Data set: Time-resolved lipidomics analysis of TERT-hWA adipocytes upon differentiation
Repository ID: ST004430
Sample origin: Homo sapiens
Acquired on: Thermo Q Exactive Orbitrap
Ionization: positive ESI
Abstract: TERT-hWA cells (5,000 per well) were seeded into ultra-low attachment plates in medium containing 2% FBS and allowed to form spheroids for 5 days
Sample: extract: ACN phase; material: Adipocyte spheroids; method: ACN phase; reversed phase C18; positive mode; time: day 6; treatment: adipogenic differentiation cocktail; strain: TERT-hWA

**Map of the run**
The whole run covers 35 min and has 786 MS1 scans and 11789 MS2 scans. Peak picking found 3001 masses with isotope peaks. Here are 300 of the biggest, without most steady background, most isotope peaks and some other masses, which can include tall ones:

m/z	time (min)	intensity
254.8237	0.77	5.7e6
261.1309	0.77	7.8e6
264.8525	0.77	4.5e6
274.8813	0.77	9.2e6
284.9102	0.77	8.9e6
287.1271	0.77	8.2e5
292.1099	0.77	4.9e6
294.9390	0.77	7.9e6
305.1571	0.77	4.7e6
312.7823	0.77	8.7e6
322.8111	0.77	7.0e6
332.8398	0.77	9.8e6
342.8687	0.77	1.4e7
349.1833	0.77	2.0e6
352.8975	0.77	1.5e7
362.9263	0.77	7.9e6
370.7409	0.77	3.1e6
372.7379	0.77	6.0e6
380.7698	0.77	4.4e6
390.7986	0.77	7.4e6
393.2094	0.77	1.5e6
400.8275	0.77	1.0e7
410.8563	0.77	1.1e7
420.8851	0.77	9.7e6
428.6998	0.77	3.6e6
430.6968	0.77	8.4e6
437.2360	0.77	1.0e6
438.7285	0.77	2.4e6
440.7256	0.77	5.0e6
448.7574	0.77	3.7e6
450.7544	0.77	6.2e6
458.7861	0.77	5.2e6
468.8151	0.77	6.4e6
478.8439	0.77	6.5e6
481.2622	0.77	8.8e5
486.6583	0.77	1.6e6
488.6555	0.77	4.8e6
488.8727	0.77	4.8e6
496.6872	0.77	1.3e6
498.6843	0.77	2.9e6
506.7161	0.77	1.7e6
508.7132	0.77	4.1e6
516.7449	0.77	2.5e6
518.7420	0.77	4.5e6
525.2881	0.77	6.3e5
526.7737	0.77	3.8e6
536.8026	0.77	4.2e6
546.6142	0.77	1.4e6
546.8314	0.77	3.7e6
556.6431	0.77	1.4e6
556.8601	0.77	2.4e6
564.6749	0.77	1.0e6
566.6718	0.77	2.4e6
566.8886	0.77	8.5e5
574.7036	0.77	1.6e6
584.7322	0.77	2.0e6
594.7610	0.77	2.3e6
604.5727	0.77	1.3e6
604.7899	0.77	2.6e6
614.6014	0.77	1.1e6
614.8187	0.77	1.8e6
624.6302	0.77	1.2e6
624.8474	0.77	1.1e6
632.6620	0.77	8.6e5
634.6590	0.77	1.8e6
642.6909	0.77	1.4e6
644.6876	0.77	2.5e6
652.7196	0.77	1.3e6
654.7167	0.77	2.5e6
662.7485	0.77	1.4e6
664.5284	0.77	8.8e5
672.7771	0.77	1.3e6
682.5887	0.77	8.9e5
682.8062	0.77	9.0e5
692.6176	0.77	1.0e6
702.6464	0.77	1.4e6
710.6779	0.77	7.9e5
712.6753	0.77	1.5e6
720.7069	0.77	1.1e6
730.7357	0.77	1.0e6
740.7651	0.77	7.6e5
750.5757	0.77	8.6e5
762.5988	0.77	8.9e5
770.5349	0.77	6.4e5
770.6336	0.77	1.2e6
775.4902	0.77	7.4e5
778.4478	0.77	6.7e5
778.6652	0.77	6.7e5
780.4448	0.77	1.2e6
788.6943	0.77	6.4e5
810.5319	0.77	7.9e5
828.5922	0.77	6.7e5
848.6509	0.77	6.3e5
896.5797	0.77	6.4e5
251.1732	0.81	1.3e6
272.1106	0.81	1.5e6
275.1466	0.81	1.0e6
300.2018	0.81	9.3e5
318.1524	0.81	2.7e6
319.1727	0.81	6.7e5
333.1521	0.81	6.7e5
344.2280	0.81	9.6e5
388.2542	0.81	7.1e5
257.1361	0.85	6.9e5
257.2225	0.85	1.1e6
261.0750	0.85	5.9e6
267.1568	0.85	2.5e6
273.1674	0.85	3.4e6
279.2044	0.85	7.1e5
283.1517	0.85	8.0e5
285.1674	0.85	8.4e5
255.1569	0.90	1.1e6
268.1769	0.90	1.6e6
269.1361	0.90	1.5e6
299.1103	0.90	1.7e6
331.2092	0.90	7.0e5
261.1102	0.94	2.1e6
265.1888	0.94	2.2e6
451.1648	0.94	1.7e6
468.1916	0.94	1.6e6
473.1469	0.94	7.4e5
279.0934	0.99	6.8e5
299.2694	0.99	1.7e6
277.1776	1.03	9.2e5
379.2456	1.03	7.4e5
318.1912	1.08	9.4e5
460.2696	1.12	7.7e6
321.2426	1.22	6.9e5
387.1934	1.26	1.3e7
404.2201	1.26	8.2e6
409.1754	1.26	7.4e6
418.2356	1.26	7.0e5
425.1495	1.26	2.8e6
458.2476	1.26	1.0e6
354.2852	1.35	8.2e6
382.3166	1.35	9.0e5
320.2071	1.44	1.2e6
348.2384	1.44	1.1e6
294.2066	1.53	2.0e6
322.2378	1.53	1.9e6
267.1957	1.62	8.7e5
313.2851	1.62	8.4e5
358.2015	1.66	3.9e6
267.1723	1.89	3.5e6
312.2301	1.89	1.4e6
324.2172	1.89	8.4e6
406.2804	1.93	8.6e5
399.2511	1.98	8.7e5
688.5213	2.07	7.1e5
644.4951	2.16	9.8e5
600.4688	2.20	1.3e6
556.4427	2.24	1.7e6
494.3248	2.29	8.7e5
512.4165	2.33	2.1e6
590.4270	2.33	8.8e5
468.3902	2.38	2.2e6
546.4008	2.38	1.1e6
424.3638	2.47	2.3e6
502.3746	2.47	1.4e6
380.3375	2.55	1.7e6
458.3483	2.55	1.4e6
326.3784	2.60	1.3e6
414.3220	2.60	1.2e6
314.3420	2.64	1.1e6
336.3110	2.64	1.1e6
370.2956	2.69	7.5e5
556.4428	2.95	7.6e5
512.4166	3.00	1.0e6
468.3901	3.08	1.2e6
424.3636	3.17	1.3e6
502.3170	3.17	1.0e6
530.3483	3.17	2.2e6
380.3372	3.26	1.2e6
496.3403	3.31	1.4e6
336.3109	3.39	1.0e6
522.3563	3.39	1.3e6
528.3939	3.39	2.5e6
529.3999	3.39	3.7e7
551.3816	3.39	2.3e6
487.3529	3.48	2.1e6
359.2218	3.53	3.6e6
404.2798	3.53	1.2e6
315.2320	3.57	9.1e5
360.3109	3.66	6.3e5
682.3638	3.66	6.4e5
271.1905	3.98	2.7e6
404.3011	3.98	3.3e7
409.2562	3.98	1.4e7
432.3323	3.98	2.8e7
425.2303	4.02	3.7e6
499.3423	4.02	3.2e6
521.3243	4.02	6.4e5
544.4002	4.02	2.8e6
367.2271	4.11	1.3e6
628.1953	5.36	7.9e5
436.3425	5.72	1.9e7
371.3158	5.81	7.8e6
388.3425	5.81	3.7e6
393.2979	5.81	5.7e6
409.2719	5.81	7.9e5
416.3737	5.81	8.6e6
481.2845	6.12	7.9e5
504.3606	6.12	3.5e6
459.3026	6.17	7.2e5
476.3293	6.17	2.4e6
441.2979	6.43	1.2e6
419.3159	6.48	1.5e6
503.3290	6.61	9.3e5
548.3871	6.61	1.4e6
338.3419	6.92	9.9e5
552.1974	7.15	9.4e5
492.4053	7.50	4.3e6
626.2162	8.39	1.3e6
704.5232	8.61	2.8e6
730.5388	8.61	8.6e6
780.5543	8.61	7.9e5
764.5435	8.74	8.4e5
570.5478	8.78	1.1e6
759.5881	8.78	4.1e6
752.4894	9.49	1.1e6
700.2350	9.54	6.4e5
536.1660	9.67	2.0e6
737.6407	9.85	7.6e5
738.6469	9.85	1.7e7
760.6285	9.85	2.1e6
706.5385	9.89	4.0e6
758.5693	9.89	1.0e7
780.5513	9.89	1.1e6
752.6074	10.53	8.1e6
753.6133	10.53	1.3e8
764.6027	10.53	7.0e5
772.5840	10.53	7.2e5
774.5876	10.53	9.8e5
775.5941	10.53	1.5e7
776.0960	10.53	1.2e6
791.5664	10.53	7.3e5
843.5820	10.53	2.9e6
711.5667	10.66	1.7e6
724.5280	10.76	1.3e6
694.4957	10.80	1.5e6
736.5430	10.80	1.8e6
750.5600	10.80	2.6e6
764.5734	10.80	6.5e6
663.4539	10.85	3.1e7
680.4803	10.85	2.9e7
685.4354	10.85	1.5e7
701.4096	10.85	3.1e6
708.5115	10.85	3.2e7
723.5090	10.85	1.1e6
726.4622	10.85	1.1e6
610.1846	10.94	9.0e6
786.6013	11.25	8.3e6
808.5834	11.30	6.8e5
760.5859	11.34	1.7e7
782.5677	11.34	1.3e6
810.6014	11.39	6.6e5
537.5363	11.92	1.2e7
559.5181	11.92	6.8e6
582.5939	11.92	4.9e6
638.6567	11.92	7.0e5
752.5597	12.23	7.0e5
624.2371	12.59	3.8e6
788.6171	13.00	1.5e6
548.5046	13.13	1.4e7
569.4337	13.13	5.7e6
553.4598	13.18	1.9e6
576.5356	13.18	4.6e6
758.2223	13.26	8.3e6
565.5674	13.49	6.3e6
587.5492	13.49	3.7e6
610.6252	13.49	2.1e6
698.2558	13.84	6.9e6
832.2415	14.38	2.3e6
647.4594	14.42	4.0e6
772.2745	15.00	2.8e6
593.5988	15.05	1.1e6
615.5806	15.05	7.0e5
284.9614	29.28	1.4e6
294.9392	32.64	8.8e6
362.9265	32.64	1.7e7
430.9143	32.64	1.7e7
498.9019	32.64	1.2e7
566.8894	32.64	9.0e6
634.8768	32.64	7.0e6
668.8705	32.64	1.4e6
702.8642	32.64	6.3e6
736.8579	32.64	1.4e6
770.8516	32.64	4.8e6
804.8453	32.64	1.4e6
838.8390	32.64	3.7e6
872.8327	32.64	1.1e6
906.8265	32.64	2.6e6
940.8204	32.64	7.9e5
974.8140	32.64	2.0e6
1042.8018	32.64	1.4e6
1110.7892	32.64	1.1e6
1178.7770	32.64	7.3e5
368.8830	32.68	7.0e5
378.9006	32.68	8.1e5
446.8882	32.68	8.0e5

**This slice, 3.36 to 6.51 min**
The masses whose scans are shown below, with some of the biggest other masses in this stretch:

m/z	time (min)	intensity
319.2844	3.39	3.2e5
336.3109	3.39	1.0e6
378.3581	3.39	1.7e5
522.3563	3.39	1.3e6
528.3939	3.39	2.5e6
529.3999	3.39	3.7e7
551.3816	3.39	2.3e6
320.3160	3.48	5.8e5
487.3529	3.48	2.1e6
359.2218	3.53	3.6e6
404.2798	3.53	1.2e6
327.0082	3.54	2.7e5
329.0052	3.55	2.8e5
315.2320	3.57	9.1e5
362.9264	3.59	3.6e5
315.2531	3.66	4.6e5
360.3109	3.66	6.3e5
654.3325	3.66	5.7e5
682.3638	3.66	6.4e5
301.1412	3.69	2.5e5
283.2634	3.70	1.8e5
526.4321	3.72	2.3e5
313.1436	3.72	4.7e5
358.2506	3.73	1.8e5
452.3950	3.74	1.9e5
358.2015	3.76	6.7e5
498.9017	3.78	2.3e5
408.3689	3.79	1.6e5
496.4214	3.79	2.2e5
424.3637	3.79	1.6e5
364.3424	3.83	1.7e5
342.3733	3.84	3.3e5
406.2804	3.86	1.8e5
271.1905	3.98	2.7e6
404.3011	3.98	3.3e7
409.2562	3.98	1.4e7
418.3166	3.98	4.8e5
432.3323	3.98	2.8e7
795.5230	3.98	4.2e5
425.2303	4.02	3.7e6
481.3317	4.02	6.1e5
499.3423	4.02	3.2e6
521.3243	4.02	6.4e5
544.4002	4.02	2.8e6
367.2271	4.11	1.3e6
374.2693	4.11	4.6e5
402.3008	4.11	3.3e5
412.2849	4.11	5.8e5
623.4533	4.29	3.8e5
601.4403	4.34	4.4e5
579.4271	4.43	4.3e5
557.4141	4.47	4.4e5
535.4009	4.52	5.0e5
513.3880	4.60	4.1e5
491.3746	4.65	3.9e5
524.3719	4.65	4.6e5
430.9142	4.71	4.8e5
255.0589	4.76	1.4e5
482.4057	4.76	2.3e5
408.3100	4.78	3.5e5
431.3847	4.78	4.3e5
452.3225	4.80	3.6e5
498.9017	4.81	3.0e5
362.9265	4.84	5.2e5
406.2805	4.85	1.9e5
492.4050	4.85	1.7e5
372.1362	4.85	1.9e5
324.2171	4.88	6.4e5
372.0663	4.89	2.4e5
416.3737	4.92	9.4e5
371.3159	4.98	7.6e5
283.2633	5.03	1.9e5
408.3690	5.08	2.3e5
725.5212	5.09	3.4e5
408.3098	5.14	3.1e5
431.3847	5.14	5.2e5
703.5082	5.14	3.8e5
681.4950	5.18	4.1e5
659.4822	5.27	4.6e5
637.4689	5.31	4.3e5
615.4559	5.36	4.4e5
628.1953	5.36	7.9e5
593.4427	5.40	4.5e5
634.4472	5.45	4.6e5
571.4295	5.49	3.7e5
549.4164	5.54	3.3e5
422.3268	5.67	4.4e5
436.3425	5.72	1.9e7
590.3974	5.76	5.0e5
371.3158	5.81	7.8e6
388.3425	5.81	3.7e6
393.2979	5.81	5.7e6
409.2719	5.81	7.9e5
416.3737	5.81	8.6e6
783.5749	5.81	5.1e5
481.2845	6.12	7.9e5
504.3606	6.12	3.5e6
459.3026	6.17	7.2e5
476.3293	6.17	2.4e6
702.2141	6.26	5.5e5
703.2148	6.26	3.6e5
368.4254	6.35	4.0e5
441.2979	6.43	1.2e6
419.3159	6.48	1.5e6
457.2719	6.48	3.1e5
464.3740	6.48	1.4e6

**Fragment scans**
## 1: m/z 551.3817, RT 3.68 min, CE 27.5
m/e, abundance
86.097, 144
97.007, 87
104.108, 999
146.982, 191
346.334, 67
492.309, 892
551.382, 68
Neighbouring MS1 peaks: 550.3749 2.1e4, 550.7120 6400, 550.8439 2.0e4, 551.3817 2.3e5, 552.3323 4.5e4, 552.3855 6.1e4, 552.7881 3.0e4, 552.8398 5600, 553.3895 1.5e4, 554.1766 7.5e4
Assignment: Precursor loses C3H9N to 492.309. Low-mass fragments fit 104.108 C5H14NO+, 86.097 C5H12N+. Formula: undetermined. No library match.

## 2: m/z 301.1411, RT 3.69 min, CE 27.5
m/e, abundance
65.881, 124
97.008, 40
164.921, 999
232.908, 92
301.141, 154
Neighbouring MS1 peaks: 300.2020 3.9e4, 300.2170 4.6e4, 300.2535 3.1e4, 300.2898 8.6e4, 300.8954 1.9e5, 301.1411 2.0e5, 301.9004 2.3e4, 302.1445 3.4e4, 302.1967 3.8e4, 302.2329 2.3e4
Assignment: The ion is C16H22NaO4+. This ion alone may not settle the call. Much of the strong signal is not assigned to this ion. The spectrum may be mixed.

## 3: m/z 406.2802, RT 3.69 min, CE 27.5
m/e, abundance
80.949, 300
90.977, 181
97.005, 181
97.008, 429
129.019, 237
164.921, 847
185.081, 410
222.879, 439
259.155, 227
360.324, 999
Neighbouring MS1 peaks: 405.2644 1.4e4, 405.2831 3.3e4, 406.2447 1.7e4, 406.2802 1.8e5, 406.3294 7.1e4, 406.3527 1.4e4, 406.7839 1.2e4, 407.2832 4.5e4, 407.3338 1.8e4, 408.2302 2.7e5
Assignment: Tentative composition C20H40NO7+. This spectrum alone may not be enough to confirm it. Much of the strong signal is not assigned to this ion.

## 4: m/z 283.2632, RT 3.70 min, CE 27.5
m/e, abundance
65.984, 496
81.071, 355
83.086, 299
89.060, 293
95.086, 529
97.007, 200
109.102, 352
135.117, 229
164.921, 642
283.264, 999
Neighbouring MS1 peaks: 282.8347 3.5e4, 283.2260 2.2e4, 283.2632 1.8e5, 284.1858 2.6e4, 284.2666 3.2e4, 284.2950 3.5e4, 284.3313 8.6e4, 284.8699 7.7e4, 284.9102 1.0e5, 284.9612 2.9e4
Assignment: Peaks explained: 109.102 C8H13+, 95.086 C7H11+, 83.086 C6H11+, 81.071 C6H9+. C18H35O2+; most likely C18H34O2 as [M+H]+. No structure assigned. Confidence 0.91.

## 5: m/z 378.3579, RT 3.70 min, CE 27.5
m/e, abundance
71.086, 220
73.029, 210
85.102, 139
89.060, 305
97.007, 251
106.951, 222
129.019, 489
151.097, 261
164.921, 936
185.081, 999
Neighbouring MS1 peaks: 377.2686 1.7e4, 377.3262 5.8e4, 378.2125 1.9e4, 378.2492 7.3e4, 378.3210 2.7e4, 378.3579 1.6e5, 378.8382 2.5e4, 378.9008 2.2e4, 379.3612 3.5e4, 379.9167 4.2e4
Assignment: Fragment formulas: 151.097 C6H15O4+, 71.086 C5H11+. Tentative composition C21H48NO4+. The spectrum may be mixed.

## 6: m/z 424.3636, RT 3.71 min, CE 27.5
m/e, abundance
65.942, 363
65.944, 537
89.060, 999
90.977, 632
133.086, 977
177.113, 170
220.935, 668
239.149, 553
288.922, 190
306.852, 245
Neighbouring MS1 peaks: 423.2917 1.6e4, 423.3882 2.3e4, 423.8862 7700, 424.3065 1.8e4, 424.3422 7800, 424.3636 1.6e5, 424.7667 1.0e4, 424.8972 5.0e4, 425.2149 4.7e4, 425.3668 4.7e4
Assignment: [M+NH4]+ of C22H46O6; a weak lead is Laureth-5, CCCCCCCCCCCCOCCOCCOCCOCCOCCO or something close to it. Confidence 0.58. Class: Organooxygen compounds.

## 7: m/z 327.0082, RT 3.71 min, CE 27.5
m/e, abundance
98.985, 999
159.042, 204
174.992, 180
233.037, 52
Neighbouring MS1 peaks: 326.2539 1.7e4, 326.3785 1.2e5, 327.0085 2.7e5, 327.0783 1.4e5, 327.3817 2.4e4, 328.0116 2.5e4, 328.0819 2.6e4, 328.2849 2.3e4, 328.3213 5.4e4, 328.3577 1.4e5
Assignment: Tentative composition C9H19Cl3O4P+.

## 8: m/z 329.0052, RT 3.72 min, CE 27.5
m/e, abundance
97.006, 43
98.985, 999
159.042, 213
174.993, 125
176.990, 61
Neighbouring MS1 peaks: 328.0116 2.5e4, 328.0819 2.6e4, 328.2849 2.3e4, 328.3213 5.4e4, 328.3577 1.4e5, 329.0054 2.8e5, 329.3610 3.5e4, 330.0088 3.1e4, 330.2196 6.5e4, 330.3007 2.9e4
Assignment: Tentative composition C9H19Cl3O4P+. The selected precursor is its M+2 isotope peak.

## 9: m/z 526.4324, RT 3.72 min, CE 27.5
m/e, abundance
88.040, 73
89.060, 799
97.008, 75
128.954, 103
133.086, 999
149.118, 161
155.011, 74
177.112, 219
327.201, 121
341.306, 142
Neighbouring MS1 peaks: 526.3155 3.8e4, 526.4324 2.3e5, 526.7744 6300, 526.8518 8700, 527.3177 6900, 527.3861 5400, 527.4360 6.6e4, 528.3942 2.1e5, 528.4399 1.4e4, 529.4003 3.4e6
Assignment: Fragments: 327.201 C14H31O8+, 149.118 C7H17O3+. C27H60NO8+; most likely C27H56O8 as [M+NH4]+. No structure assigned. Confidence 0.90. Class: Organooxygen compounds.
Chance of each structure for C27H56O8 [M+NH4]+:
- CCCCCCCCCCCCCOCCOCCOCCOCCOCCOCCOCCO 0.27
- CC(C)CCCCCCCCCCOCCOCCOCCOCCOCCOCCOCCO 0.07
- CCCCCCCCCCCC(C)OCCOCCOCCOCCOCCOCCOCCO (in silico) 0.04
- not listed 0.62

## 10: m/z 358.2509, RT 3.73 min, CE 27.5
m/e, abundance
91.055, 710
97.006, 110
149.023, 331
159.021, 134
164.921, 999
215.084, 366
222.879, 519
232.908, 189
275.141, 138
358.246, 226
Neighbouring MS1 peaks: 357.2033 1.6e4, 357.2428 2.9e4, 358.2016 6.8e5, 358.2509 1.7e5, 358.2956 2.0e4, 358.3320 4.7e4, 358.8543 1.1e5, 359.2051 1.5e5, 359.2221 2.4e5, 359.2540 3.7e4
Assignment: Low-mass fragments fit 91.055 C7H7+. Formula: undetermined. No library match. The spectrum may be mixed.

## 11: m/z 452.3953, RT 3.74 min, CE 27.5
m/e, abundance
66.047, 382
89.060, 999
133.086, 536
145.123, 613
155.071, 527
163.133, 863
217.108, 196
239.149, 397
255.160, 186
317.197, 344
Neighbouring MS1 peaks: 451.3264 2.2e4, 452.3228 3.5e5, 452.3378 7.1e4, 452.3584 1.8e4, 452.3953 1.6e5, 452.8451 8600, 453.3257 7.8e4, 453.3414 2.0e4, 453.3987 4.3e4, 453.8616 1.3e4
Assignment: Fragments: 163.133 C8H19O3+, 155.071 C8H11O3+, 145.123 C8H17O2+. C24H54NO6+; most likely C24H50O6 as [M+NH4]+. No structure assigned. Confidence 0.78. The spectrum may be mixed.
Chance of each structure for C24H50O6 [M+NH4]+:
- CCCCCCCCCCCCCCOCCOCCOCCOCCOCCO 0.19
- CCCCCCCCCCOCCOCCOCCOCCOCCOCCCC 0.09
- not listed 0.72

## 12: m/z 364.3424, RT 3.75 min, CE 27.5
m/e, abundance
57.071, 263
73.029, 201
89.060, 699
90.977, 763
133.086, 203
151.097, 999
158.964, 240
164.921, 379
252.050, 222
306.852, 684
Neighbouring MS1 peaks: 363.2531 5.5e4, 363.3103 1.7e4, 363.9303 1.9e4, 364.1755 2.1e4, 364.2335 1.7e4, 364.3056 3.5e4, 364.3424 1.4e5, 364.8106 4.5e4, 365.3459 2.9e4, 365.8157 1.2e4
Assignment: Fragments: 151.097 C6H15O4+, 73.029 C3H5O2+, 57.071 C4H9+. [M+NH4]+ of C20H42O4; a weak lead is 2-[2-(2-tetradecoxyethoxy)ethoxy]ethanol, CCCCCCCCCCCCCCOCCOCCOCCO or something close to it. Confidence 0.59. The spectrum may be mixed.

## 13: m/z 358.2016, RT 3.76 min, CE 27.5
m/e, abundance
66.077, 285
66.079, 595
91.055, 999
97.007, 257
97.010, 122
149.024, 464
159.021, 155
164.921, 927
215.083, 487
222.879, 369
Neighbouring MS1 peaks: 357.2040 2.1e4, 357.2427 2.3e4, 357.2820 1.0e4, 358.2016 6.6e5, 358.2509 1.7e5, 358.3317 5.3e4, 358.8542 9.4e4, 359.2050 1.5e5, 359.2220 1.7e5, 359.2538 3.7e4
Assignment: Tentative composition C21H28NO4+. This spectrum alone may not be enough to confirm it. Much of the strong signal is not assigned to this ion.

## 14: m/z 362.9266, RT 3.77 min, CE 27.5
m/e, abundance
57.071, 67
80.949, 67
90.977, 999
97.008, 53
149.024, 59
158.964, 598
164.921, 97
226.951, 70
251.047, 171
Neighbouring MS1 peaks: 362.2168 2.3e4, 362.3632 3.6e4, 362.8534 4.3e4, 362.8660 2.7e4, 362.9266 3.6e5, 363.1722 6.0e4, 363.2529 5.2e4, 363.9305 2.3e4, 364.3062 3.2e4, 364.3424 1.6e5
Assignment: Likely salt cluster ion. Confidence 0.94.

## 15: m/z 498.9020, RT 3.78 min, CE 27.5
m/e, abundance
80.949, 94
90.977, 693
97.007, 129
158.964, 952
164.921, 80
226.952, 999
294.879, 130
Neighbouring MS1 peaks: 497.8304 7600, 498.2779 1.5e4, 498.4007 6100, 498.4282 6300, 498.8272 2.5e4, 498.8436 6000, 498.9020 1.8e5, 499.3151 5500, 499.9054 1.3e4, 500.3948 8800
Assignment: Likely salt cluster ion. Confidence 0.96.

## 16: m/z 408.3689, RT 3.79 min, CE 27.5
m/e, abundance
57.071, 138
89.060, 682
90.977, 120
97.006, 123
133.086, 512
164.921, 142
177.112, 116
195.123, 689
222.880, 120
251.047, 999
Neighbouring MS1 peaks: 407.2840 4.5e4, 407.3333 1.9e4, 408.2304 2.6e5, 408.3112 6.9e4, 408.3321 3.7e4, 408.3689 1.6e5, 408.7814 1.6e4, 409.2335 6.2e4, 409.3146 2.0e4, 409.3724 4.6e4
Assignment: Peaks explained: 195.123 C8H19O5+, 57.071 C4H9+. Tentative composition C22H50NO5+. Confidence 0.64. The spectrum may be mixed.
Chance of each structure for C22H46O5 [M+NH4]+:
- 2-[2-[2-(2-tetradecoxyethoxy)ethoxy]ethoxy]ethanol, CCCCCCCCCCCCCCOCCOCCOCCOCCO 0.39
- CCCCCCCCCCCCC(C)OCCOCCOCCOCCO (in silico) 0.03
- not listed 0.58

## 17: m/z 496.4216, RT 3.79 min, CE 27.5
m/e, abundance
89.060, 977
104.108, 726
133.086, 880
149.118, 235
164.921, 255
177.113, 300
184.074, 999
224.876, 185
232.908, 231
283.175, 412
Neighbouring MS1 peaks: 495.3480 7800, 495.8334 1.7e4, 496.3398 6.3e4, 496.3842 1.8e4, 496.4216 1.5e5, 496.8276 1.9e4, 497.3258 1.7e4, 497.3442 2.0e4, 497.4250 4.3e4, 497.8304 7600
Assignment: Low-mass fragments fit 149.118 C7H17O3+, 133.086 C6H13O3+, 104.108 C5H14NO+, 89.060 C4H9O2+. Formula: undetermined. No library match.

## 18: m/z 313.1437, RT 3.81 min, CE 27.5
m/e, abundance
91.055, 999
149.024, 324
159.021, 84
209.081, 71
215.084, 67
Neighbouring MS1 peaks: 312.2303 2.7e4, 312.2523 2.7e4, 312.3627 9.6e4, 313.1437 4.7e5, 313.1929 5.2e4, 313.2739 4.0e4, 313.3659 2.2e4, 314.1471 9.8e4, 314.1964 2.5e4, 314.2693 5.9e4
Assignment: Peaks explained: 209.081 C11H13O4+, 149.024 C8H5O3+, 91.055 C7H7+. [M+H]+ of C19H20O4; probably Benzyl butyl phthalate, CCCCOC(=O)c1ccccc1C(=O)OCc1ccccc1 or a near isomer. Confidence 0.83. Class: Benzene and substituted derivatives.

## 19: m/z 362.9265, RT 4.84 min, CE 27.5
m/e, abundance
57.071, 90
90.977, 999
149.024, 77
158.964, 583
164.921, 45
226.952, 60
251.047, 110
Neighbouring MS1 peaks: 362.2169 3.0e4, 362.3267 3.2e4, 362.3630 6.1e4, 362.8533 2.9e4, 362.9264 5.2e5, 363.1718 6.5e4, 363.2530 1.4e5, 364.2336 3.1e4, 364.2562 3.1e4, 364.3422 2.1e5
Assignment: Likely salt cluster ion. Confidence 0.94.

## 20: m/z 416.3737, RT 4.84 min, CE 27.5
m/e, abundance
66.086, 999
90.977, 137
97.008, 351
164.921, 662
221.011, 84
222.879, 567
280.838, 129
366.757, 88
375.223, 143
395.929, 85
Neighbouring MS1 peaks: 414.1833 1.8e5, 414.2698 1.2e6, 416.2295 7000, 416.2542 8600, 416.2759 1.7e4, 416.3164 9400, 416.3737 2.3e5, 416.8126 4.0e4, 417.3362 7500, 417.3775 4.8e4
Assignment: Tentative composition C24H50NO4+. This scan alone may not settle the call. Much of the strong signal is not assigned to this ion.

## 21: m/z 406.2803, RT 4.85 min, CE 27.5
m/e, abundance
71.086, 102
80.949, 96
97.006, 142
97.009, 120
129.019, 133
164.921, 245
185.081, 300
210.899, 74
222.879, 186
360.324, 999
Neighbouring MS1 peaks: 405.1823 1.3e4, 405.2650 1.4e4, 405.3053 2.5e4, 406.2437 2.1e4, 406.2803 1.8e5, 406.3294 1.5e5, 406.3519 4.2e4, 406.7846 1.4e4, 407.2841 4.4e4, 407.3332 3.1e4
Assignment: Fragment formulas: 185.081 C9H13O4+, 129.019 C5H5O4+, 71.086 C5H11+. Tentative composition C20H40NO7+. Much of the strong signal is not assigned to this ion. The spectrum may be mixed.

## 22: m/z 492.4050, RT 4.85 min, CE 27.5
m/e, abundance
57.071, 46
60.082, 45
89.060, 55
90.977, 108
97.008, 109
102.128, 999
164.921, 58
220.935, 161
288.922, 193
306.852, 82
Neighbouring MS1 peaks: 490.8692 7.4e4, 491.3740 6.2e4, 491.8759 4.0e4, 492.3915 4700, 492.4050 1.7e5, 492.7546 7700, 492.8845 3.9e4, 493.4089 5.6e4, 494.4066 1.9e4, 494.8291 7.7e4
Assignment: Fragment formulas: 102.128 C6H16N+, 60.082 C3H10N+, 57.071 C4H9+. Tentative composition C30H54NO4+. Confidence 0.82.

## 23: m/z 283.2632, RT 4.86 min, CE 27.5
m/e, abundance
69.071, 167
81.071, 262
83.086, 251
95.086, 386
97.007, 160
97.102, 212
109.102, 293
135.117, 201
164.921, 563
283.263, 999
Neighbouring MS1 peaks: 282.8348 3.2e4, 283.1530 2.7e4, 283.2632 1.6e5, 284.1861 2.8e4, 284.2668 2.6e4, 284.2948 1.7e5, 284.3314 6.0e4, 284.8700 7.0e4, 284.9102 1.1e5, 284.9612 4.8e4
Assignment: Fragments: 109.102 C8H13+, 95.086 C7H11+, 83.086 C6H11+, 81.071 C6H9+. C18H35O2+; most likely C18H34O2 as [M+H]+. No structure assigned. Confidence 0.91.

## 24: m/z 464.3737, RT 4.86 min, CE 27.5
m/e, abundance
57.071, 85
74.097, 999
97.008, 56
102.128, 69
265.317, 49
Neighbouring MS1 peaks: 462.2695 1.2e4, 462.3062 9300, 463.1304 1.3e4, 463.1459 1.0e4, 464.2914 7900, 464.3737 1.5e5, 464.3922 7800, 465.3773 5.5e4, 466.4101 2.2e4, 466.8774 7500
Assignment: Tentative composition C28H50NO4+. Confidence 0.81.

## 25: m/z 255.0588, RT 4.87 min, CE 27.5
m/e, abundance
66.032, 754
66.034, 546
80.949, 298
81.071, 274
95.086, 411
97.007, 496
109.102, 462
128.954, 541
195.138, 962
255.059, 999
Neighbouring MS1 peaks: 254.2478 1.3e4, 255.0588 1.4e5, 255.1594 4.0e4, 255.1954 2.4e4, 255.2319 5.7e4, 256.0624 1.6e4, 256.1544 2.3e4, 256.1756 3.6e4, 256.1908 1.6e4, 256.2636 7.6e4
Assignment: Low-mass fragments fit 66.034 C4H4N+. Formula: undetermined. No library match.

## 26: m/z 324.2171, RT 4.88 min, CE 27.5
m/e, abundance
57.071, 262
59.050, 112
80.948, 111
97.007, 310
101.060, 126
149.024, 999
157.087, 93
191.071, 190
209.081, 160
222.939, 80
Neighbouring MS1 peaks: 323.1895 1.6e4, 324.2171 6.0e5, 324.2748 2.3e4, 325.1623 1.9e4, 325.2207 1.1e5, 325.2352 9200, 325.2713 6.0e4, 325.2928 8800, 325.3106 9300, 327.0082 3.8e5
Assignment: Assigned ions: 209.081 C11H13O4+, 149.024 C8H5O3+, 101.060 C5H9O2+, 57.071 C4H9+. C18H30NO4+; most likely C18H26O4 as [M+NH4]+. No structure assigned. Confidence 0.73. Class: Benzene and substituted derivatives.
Chance of each structure for C18H26O4 [M+NH4]+:
- 2-O-heptyl 1-O-propyl benzene-1,2-dicarboxylate, CCCCCCCOC(=O)c1ccccc1C(=O)OCCC 0.16
- CCCOC(=O)c1ccccc1C(=O)OC(C(C)C)C(C)C 0.06
- 4-O-heptyl 1-O-propyl benzene-1,4-dicarboxylate, CCCCCCCOC(=O)c1ccc(C(=O)OCCC)cc1 0.05
- 3-O-heptyl 1-O-propyl benzene-1,3-dicarboxylate, CCCCCCCOC(=O)c1cccc(C(=O)OCCC)c1 0.03
- not listed 0.70

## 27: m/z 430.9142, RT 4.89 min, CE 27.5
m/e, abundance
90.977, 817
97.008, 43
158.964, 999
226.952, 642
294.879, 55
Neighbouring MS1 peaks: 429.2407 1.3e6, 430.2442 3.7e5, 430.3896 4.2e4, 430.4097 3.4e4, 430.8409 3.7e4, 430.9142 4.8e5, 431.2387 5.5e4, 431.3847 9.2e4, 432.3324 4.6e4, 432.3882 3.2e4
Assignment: Likely salt cluster ion. Confidence 0.84.

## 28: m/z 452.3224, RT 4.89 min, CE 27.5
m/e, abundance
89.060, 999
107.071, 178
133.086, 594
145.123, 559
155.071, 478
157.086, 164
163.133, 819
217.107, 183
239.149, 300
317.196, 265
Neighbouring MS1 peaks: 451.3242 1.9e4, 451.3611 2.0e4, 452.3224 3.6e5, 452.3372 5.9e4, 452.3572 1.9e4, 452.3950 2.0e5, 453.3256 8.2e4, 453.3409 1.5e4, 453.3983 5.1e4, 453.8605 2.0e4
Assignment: Fragment formulas: 163.133 C8H19O3+, 89.060 C4H9O2+. Likely Bis[2-(2-butoxyethoxy)ethyl] hexandioate, CCCCOCCOCCOC(=O)CCCCC(=O)OCCOCCOCCCC (C22H42O8, [M+NH4]+). Confidence 0.71.
Chance of each structure for C22H42O8 [M+NH4]+:
- Bis[2-(2-butoxyethoxy)ethyl] hexandioate, CCCCOCCOCCOC(=O)CCCCC(=O)OCCOCCOCCCC 0.71
- not listed 0.29

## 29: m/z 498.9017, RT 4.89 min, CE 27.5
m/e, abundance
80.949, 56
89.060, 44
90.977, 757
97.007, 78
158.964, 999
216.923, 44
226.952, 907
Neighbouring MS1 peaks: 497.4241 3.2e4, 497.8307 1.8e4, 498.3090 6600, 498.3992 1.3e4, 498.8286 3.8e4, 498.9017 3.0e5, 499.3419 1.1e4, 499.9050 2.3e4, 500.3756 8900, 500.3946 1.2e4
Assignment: Likely salt cluster ion. Confidence 0.96.

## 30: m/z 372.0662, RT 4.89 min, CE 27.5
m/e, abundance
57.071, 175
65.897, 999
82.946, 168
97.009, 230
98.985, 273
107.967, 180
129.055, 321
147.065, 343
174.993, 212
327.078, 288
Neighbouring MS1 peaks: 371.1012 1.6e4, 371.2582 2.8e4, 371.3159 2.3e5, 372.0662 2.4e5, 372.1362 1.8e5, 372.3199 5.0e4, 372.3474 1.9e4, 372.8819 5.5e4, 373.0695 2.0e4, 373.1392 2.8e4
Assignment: Low-mass fragments fit 147.065 C6H11O4+, 129.055 C6H9O3+. Formula: undetermined. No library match. The spectrum may be mixed.

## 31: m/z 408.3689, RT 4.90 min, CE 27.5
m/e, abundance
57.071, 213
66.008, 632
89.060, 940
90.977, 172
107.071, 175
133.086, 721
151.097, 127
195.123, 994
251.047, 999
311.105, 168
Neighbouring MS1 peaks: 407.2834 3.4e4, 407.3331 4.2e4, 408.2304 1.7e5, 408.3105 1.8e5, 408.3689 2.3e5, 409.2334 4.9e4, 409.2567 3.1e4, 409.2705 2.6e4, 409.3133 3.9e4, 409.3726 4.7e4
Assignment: Fragments: 195.123 C8H19O5+, 57.071 C4H9+. Tentative composition C22H50NO5+. Confidence 0.64. The spectrum may be mixed.
Chance of each structure for C22H46O5 [M+NH4]+:
- 2-[2-[2-(2-tetradecoxyethoxy)ethoxy]ethoxy]ethanol, CCCCCCCCCCCCCCOCCOCCOCCOCCO 0.39
- CCCCCCCCCCCCC(C)OCCOCCOCCOCCO (in silico) 0.03
- not listed 0.58

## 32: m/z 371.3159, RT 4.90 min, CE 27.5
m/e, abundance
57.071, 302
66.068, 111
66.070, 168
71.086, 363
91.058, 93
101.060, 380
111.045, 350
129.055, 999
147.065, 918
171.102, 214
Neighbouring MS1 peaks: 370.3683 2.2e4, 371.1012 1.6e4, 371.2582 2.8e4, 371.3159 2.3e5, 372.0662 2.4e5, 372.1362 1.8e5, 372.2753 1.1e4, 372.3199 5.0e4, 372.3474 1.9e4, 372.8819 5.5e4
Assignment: Assigned ions: 147.065 C6H11O4+, 129.055 C6H9O3+, 111.045 C6H7O2+, 101.060 C5H9O2+, 71.086 C5H11+, 57.071 C4H9+. [M+H]+ of C22H42O4; best candidate, uncertain: Di(2-ethylhexyl) adipate, CCCCC(CC)COC(=O)CCCCC(=O)OCC(CC)CCCC. Confidence 0.66.
Chance of each structure for C22H42O4 [M+H]+:
- Di(2-ethylhexyl) adipate, CCCCC(CC)COC(=O)CCCCC(=O)OCC(CC)CCCC 0.66
- Dioctyl adipate, CCCCCCCCOC(=O)CCCCC(=O)OCCCCCCCC 0.08
- not listed 0.26

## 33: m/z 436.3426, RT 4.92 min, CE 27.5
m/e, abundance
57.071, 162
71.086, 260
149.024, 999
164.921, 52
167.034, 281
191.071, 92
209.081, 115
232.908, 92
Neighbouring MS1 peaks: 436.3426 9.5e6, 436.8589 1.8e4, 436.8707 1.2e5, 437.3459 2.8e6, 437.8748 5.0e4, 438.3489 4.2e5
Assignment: Peaks explained: 167.034 C8H7O4+, 149.024 C8H5O3+, 71.086 C5H11+. C26H46NO4+; most likely C26H42O4 as [M+NH4]+. No structure assigned. Confidence 0.91. Class: Benzene and substituted derivatives.
Chance of each structure for C26H42O4 [M+NH4]+:
- Dinonyl phthalate, CCCCCCCCCOC(=O)c1ccccc1C(=O)OCCCCCCCCC 0.11
- Octyl decyl phthalate, CCCCCCCCCCOC(=O)c1ccccc1C(=O)OCCCCCCCC 0.05
- 1-O-heptyl 2-O-undecyl benzene-1,2-dicarboxylate, CCCCCCCCCCCOC(=O)c1ccccc1C(=O)OCCCCCCC 0.04
- bis(2-ethylheptyl) benzene-1,2-dicarboxylate, CCCCCC(CC)COC(=O)c1ccccc1C(=O)OCC(CC)CCCCC 0.03
- not listed 0.77

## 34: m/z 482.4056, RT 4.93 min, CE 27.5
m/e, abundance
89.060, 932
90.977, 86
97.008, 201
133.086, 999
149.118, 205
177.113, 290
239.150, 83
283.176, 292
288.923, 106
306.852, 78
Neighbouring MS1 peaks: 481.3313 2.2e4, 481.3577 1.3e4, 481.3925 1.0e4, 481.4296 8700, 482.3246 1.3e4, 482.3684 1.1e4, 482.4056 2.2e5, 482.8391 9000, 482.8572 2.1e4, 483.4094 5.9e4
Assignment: Fragment formulas: 283.176 C12H27O7+, 239.150 C10H23O6+, 149.118 C7H17O3+. C25H56NO7+; most likely C25H52O7 as [M+NH4]+. No structure assigned. Confidence 0.88.
Chance of each structure for C25H52O7 [M+NH4]+:
- CCCCCCCCCCCCCOCCOCCOCCOCCOCCOCCO 0.27
- CCCCCCCCCCCC(C)OCCOCCOCCOCCOCCOCCO (in silico) 0.08
- not listed 0.65

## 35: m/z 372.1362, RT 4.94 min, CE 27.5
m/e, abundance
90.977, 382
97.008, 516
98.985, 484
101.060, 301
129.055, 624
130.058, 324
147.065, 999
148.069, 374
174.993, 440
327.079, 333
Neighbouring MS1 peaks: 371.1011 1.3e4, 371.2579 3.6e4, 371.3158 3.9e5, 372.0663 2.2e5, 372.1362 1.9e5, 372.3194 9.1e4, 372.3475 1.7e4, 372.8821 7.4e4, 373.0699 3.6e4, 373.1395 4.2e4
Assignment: Precursor loses C2H7N to 327.079. Low-mass fragments fit 147.065 C6H11O4+, 129.055 C6H9O3+, 101.060 C5H9O2+. Formula: undetermined. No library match. The spectrum may be mixed.

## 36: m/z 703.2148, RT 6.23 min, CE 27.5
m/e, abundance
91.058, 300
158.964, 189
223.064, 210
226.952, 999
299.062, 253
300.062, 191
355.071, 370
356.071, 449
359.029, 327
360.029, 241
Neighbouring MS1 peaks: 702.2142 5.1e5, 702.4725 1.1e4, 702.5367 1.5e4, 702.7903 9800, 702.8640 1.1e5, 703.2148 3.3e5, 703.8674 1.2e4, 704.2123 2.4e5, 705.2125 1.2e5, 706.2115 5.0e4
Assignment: Formula: undetermined. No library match.

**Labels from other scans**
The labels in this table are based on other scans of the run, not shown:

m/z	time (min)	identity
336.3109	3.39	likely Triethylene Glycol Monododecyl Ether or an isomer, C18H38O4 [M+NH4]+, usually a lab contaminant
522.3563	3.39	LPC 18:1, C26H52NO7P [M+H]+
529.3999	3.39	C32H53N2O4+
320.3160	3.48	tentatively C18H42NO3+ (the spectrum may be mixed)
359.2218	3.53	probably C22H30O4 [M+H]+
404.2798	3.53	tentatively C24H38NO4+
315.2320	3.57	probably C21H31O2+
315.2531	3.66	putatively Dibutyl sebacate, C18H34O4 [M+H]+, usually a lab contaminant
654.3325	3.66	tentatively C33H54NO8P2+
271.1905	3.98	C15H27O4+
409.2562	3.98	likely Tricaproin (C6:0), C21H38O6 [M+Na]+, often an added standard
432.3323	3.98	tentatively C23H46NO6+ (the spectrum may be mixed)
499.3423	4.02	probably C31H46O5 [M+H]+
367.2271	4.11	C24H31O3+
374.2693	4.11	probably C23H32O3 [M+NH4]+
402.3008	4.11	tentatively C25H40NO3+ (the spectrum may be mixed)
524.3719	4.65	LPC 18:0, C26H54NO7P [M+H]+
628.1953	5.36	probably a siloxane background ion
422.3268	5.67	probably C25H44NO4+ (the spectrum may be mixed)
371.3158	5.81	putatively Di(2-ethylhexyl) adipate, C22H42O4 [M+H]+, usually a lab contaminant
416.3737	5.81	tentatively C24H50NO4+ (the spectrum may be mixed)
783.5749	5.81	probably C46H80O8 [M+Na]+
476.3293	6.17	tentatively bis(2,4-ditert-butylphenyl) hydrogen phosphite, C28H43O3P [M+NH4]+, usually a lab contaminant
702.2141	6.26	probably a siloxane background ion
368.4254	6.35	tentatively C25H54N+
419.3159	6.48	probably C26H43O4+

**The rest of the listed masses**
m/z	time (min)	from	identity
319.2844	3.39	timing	probably [M+H]+ of the molecule that gives 336.3109 (likely Triethylene Glycol Monododecyl Ether or an isomer), usually a lab contaminant
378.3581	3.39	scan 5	tentatively C21H48NO4+ (the spectrum may be mixed)
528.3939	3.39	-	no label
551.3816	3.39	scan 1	no label
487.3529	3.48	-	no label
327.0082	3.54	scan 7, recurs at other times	tentatively C9H19Cl3O4P+ (perhaps background, or a peak's tail)
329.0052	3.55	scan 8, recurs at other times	perhaps an isotope peak of C9H19Cl3O4P+ (perhaps background, or a peak's tail)
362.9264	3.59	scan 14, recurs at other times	probably a salt cluster ion (perhaps background, or a peak's tail)
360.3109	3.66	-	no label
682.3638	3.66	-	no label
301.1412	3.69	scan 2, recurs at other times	probably C16H22NaO4+ (the spectrum may be mixed) (perhaps background, or a peak's tail)
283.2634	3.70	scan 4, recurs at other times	probably C18H34O2 [M+H]+ (perhaps background, or a peak's tail)
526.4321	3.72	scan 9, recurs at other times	probably C27H56O8 [M+NH4]+ (perhaps background, or a peak's tail)
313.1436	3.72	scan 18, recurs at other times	likely Benzyl butyl phthalate or an isomer, C19H20O4 [M+H]+, usually a lab contaminant (perhaps background, or a peak's tail)
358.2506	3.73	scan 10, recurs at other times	no label (perhaps background, or a peak's tail)
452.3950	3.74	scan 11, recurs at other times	probably C24H50O6 [M+NH4]+ (the spectrum may be mixed) (perhaps background, or a peak's tail)
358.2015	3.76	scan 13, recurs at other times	tentatively C21H28NO4+ (the spectrum may be mixed) (perhaps background, or a peak's tail)
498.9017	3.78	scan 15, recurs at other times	probably a salt cluster ion (perhaps background, or a peak's tail)
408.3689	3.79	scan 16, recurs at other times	tentatively C22H50NO5+ (the spectrum may be mixed) (perhaps background, or a peak's tail)
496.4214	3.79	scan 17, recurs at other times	no label (perhaps background, or a peak's tail)
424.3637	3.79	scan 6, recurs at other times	tentatively Laureth-5 or an isomer, C22H46O6 [M+NH4]+, usually a lab contaminant (perhaps background, or a peak's tail)
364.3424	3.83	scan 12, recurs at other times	tentatively 2-[2-(2-tetradecoxyethoxy)ethoxy]ethanol or an isomer, C20H42O4 [M+NH4]+ (the spectrum may be mixed), usually a lab contaminant (perhaps background, or a peak's tail)
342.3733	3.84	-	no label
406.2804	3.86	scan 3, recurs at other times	tentatively C20H40NO7+ (the spectrum may be mixed) (perhaps background, or a peak's tail)
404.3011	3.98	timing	probably [M+NH4]+ of the molecule that gives 409.2562 (likely Tricaproin (C6:0)), often an added standard
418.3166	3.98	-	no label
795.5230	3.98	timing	probably [2M+Na]+ of the molecule that gives 409.2562 (likely Tricaproin (C6:0)), often an added standard
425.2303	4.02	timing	probably [M+K]+ of the molecule that gives 409.2562 (likely Tricaproin (C6:0)), often an added standard
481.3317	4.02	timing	probably [M+H-H2O]+ of the molecule that gives 499.3423 (C31H46O5)
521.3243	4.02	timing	probably [M+Na]+ of the molecule that gives 499.3423 (C31H46O5)
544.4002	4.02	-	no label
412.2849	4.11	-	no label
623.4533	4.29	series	likely an ethoxylated polymer, in a series 44.026 Da apart in neutral mass
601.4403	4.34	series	likely an ethoxylated polymer, in a series 44.026 Da apart in neutral mass
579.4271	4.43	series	likely an ethoxylated polymer, in a series 44.026 Da apart in neutral mass
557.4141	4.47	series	likely an ethoxylated polymer, in a series 44.026 Da apart in neutral mass
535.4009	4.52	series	likely an ethoxylated polymer, in a series 44.026 Da apart in neutral mass
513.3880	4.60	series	likely an ethoxylated polymer, in a series 44.026 Da apart in neutral mass
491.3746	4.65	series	likely an ethoxylated polymer, in a series 44.026 Da apart in neutral mass
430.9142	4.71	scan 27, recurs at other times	probably a salt cluster ion (perhaps background, or a peak's tail)
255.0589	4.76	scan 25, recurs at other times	no label (perhaps background, or a peak's tail)
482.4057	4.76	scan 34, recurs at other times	probably C25H52O7 [M+NH4]+ (perhaps background, or a peak's tail)
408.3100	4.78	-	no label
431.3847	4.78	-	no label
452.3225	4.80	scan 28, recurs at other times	likely Bis[2-(2-butoxyethoxy)ethyl] hexandioate, C22H42O8 [M+NH4]+, usually a lab contaminant (perhaps background, or a peak's tail)
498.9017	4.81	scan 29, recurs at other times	probably a salt cluster ion (perhaps background, or a peak's tail)
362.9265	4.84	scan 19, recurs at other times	probably a salt cluster ion (perhaps background, or a peak's tail)
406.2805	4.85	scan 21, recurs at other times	tentatively C20H40NO7+ (the spectrum may be mixed) (perhaps background, or a peak's tail)
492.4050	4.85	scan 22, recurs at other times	tentatively C30H54NO4+ (perhaps background, or a peak's tail)
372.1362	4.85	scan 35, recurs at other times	no label (perhaps background, or a peak's tail)
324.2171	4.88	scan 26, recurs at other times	probably C18H26O4 [M+NH4]+ (perhaps background, or a peak's tail)
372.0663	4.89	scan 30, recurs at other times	no label (perhaps background, or a peak's tail)
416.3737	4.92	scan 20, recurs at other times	tentatively C24H50NO4+ (the spectrum may be mixed) (perhaps background, or a peak's tail)
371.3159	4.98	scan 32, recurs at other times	tentatively Di(2-ethylhexyl) adipate, C22H42O4 [M+H]+, usually a lab contaminant (perhaps background, or a peak's tail)
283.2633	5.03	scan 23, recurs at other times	probably C18H34O2 [M+H]+ (perhaps background, or a peak's tail)
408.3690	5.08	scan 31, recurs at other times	tentatively C22H50NO5+ (the spectrum may be mixed) (perhaps background, or a peak's tail)
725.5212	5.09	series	likely an ethoxylated polymer, in a series 44.026 Da apart in neutral mass
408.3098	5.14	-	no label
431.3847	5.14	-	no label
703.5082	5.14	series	likely an ethoxylated polymer, in a series 44.026 Da apart in neutral mass
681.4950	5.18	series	likely an ethoxylated polymer, in a series 44.026 Da apart in neutral mass
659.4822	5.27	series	likely an ethoxylated polymer, in a series 44.026 Da apart in neutral mass
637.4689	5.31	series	likely an ethoxylated polymer, in a series 44.026 Da apart in neutral mass
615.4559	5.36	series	likely an ethoxylated polymer, in a series 44.026 Da apart in neutral mass
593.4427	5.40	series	likely an ethoxylated polymer, in a series 44.026 Da apart in neutral mass
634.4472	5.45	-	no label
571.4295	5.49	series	likely an ethoxylated polymer, in a series 44.026 Da apart in neutral mass
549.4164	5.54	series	likely an ethoxylated polymer, in a series 44.026 Da apart in neutral mass
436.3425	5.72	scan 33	probably C26H42O4 [M+NH4]+
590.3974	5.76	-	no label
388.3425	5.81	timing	probably [M+NH4]+ of the molecule that gives 371.3158 (putatively Di(2-ethylhexyl) adipate), usually a lab contaminant
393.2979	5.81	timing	probably [M+Na]+ of the molecule that gives 371.3158 (putatively Di(2-ethylhexyl) adipate), usually a lab contaminant
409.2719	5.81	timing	probably [M+K]+ of the molecule that gives 371.3158 (putatively Di(2-ethylhexyl) adipate), usually a lab contaminant
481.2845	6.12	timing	probably [M+Na]+ of the molecule that gives 476.3293 (C28H43O3P), usually a lab contaminant
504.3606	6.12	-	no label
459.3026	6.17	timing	probably [M+H]+ of the molecule that gives 476.3293 (C28H43O3P), usually a lab contaminant
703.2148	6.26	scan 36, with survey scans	probably an isotope peak of 702.2141
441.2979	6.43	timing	probably [M+Na]+ of the molecule that gives 419.3159 (C26H42O4)
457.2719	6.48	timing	probably [M+K]+ of the molecule that gives 419.3159 (C26H42O4)
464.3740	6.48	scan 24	tentatively C28H50NO4+

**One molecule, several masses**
- At 3.39 min, 2 masses probably come from one molecule, likely Triethylene Glycol Monododecyl Ether or an isomer (C18H38O4), usually a lab contaminant: 336.3109 [M+NH4]+ and 319.2844 [M+H]+.
- At 3.98 min, 4 masses probably come from one molecule, likely Tricaproin (C6:0) (C21H38O6), often an added standard: 409.2562 [M+Na]+, 404.3011 [M+NH4]+, 425.2303 [M+K]+ and 795.5230 [2M+Na]+.
- At 4.02 min, 3 masses probably come from one molecule, C31H46O5: 499.3423 [M+H]+, 521.3243 [M+Na]+ and 481.3317 [M+H-H2O]+.
- At 5.81 min, 4 masses probably come from one molecule, putatively Di(2-ethylhexyl) adipate (C22H42O4), usually a lab contaminant: 371.3158 [M+H]+, 393.2979 [M+Na]+, 388.3425 [M+NH4]+ and 409.2719 [M+K]+.
- At 6.17 min, 3 masses probably come from one molecule, tentatively bis(2,4-ditert-butylphenyl) hydrogen phosphite (C28H43O3P), usually a lab contaminant: 476.3293 [M+NH4]+, 459.3026 [M+H]+ and 481.2845 [M+Na]+.
- At 6.48 min, 3 masses probably come from one molecule, C26H42O4: 419.3159 [M+H]+, 441.2979 [M+Na]+ and 457.2719 [M+K]+.